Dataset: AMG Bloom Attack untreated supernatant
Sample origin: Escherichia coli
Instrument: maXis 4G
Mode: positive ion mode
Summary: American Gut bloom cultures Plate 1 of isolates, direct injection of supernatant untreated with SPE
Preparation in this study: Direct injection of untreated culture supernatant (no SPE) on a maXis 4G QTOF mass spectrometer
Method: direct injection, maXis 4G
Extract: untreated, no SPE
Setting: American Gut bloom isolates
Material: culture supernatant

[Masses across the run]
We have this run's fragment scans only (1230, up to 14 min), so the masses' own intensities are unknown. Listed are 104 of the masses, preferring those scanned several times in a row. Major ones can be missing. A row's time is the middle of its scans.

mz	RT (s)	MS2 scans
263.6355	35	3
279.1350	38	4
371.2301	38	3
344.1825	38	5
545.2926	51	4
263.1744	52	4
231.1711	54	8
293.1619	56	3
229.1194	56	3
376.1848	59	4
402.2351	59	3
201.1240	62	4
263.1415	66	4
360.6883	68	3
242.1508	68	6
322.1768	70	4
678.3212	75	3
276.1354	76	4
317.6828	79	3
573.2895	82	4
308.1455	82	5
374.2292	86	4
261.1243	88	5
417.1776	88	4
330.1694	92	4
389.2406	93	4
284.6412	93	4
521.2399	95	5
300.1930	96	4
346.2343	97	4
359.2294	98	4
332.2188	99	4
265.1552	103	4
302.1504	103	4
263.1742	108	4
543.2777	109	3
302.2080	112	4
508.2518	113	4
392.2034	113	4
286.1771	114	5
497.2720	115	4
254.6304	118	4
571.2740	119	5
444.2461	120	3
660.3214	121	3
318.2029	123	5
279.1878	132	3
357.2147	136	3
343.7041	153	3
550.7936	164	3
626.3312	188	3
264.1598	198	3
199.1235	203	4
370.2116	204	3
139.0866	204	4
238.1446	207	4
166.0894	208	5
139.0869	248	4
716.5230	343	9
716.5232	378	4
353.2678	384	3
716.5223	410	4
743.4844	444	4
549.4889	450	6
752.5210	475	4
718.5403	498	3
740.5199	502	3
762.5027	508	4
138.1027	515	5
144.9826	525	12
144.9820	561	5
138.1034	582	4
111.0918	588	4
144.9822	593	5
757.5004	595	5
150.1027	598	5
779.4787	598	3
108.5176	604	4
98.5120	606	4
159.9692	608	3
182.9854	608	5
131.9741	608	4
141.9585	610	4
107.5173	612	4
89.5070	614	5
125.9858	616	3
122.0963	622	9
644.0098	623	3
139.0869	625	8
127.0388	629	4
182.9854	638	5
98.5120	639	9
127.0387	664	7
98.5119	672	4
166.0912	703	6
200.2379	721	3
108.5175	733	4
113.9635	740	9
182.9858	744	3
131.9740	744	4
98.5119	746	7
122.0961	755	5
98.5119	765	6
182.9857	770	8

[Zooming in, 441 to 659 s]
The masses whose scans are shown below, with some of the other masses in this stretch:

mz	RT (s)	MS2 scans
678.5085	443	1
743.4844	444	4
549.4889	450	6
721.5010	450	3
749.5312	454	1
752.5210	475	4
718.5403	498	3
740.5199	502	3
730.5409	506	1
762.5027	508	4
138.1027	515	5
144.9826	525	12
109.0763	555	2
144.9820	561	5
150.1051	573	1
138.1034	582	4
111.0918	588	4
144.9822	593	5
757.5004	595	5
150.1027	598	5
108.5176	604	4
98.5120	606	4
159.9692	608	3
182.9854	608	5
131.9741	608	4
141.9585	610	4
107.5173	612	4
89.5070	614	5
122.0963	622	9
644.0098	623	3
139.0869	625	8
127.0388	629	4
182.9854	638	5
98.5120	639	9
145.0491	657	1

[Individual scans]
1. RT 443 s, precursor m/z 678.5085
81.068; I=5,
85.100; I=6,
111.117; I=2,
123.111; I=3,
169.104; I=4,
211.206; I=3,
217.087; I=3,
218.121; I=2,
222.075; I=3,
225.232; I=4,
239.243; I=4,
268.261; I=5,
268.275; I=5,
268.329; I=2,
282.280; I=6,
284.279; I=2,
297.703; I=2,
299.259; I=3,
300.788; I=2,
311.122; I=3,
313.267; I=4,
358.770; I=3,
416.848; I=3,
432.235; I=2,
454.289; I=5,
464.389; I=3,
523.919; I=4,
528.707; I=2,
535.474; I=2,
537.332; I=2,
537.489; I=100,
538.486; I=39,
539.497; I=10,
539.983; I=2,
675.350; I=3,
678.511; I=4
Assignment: phosphatidylethanolamine; PE 31:0; C36H72NO8P; [M+H]+.
Fragment ions: 678.511: precursor; 538.486: C33H64NO4+; 537.489: C34H65O4+; 282.280: C18H36NO+; 85.100: C6H13+

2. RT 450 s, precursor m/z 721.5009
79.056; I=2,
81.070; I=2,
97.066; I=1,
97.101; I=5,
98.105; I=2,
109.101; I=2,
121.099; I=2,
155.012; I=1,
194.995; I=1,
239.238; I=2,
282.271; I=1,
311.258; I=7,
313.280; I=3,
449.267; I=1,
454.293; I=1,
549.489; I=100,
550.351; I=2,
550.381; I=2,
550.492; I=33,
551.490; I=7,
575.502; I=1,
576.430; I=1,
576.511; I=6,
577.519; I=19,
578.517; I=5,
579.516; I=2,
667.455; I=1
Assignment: Likely formula C38H73O10P ([M+H]+, ion C38H74O10P+).
Fragment ions: 577.519: C37H69O4+; 549.489: C35H65O4+; 311.258: C19H35O3+; 97.101: C7H13+

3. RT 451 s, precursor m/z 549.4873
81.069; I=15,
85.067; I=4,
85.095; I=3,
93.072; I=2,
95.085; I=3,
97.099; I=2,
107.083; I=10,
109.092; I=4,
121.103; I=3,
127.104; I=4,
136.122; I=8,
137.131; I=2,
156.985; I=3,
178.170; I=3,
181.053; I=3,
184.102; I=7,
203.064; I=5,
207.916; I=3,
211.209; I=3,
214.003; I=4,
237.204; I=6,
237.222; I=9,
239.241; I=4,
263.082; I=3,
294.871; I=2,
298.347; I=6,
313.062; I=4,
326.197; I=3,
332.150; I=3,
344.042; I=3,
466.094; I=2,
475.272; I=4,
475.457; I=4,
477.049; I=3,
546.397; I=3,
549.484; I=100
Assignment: Ion formula probably C35H65O4+. This scan alone may not settle the call.

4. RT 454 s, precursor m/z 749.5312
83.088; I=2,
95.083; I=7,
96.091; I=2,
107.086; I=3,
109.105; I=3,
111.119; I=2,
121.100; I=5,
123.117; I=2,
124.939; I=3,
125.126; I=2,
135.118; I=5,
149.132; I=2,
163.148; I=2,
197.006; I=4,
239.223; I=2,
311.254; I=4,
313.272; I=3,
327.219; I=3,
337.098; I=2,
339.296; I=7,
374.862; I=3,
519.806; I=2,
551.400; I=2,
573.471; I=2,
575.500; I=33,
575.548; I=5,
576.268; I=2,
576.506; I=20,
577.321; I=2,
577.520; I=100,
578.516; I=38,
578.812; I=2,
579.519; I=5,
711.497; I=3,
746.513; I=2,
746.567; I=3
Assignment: Likely formula C40H77O10P ([M+H]+, ion C40H78O10P+). This scan alone may not settle the call.
Fragment ions: 577.520: C37H69O4+

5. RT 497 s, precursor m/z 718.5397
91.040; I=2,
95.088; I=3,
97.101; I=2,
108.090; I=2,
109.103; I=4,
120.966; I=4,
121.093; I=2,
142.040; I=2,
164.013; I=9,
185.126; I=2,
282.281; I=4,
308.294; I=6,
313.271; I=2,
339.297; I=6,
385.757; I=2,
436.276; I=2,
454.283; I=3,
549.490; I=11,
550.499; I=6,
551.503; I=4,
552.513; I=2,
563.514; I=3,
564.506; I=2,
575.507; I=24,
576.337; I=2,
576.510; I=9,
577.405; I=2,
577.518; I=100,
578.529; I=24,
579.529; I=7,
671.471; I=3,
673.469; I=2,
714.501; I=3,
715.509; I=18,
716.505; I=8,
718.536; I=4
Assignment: Lipid: PE 34:1 (C39H76NO8P, [M+H]+). Sum composition; the individual chains are not resolved.
Fragment ions: 718.536: precursor; 578.529: C33H73NO4P+; 577.518: C37H69O4+; 575.507: C37H67O4+; 551.503: C35H67O4+; 549.490: C35H65O4+; 308.294: C20H38NO+; 282.281: C18H36NO+

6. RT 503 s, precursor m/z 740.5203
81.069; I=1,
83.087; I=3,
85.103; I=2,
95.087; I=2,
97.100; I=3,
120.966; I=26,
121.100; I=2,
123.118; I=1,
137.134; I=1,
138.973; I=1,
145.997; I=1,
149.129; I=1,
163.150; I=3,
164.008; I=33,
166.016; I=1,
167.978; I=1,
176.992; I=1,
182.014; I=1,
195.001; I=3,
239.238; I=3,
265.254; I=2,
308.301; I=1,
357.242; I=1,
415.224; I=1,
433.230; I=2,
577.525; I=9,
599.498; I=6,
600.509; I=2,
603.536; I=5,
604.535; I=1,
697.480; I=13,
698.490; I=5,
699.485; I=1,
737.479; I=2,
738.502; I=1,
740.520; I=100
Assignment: Appears at about the same time as scan 5, and together they fit one molecule, C39H76NO8P, as [M+H]+ there and [M+Na]+ here. So this ion is probably C39H76NNaO8P+.
Fragment ions: 740.520: precursor; 697.480: C37H71NaO8P+; 599.498: C37H68NaO4+; 433.230: C19H39NaO7P+; 265.254: C18H33O+; 239.238: C16H31O+; 164.008: C2H8NNaO4P+; 137.134: C10H17+; 123.118: C9H15+; 95.087: C7H11+; 83.087: C6H11+

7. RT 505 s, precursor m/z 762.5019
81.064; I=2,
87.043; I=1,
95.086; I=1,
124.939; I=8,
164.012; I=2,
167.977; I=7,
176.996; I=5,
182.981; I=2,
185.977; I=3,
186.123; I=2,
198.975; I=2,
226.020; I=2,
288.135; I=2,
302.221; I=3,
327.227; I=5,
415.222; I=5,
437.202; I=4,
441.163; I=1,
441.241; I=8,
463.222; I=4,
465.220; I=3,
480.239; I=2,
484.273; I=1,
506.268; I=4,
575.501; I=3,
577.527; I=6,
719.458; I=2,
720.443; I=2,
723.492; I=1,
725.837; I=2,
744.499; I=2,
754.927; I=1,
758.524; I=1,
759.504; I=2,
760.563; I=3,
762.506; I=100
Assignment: Low-mass fragments fit 95.086 C7H11+, 87.043 C4H7O2+.

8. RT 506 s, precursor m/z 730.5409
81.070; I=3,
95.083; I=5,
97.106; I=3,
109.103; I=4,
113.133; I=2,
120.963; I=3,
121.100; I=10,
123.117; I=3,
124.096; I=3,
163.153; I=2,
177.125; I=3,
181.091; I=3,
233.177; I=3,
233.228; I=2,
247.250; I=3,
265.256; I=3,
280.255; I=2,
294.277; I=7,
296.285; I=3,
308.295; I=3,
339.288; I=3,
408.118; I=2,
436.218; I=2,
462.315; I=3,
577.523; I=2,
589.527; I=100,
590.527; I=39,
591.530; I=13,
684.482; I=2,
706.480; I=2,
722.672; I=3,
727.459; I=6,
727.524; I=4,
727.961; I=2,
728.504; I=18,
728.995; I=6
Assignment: The ion is C40H77NO8P+. This scan alone may not settle the call.

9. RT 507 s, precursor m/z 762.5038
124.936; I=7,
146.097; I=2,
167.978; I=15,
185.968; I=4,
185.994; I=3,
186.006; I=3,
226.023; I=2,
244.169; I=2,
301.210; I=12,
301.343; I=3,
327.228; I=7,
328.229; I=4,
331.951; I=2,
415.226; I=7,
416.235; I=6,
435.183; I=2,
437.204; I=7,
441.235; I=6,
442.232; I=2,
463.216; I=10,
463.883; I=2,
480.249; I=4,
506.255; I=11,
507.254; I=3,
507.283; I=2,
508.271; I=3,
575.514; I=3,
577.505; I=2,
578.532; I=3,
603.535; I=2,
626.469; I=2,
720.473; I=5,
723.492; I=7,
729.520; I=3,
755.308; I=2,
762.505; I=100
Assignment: Ion formula probably C41H74NNaO8P+.

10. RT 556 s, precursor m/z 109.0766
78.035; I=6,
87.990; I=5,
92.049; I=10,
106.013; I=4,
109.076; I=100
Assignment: Likely formula C6H8N2 ([M+H]+, ion C6H9N2+).
Fragment ions: 109.076: precursor; 92.049: C6H6N+; 78.035: C5H4N+

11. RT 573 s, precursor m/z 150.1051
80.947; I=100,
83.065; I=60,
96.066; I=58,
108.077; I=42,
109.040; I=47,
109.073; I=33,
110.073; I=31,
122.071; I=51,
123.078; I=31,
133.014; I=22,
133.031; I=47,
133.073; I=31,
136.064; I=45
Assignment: No confident match or formula.

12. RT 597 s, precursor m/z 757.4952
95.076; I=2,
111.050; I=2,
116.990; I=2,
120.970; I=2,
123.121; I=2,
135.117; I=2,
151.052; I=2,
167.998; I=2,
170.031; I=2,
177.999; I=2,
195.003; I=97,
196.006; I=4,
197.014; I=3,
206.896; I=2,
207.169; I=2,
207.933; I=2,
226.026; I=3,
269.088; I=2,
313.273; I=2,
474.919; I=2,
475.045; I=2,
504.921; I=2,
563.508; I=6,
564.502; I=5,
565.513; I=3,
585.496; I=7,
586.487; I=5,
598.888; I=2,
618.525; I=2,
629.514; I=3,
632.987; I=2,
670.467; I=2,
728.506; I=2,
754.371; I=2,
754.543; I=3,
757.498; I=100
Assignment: Ion formula probably C39H75NaO10P+.
Fragment ions: 757.498: precursor; 585.496: C33H71NaO4P+; 195.003: C3H9NaO6P+

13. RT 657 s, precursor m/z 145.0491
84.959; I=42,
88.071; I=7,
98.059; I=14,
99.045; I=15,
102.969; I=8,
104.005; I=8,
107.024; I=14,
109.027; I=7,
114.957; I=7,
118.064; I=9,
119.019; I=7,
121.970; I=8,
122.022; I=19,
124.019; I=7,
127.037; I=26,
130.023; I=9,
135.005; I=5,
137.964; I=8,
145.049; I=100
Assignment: Ion formula probably C6H9O4+. Another ion of the same compound would help confirm this.

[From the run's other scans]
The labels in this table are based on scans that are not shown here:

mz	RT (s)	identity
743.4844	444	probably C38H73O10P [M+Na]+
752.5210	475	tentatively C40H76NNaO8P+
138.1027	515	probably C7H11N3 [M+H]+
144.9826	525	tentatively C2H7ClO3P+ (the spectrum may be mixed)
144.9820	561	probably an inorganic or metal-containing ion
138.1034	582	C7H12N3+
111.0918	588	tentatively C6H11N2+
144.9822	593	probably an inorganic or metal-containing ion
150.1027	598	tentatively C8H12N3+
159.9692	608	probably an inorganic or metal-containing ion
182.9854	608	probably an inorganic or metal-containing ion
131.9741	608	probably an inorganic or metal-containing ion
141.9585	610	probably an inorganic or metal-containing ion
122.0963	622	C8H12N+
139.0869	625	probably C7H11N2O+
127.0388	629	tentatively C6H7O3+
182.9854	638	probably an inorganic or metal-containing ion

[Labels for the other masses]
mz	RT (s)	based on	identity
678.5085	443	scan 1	PE 31:0, C36H72NO8P [M+H]+
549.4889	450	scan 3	tentatively C35H65O4+
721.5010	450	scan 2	probably C38H73O10P [M+H]+
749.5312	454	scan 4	probably C40H77O10P [M+H]+
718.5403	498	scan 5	PE 34:1, C39H76NO8P [M+H]+
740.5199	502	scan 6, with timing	probably [M+Na]+ of the molecule that gives 718.5403 (PE 34:1)
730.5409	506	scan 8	probably C40H77NO8P+
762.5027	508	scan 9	tentatively C41H74NNaO8P+
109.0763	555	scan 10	probably C6H8N2 [M+H]+
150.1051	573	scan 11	unassigned
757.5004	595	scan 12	tentatively C39H75NaO10P+
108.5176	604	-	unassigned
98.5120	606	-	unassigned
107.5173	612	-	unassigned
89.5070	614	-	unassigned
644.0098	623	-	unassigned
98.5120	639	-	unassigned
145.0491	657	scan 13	tentatively C6H9O4+

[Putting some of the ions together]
- At 498 s, 2 masses probably come from one molecule, PE 34:1 (C39H76NO8P): 718.5403 [M+H]+ and 740.5199 [M+Na]+.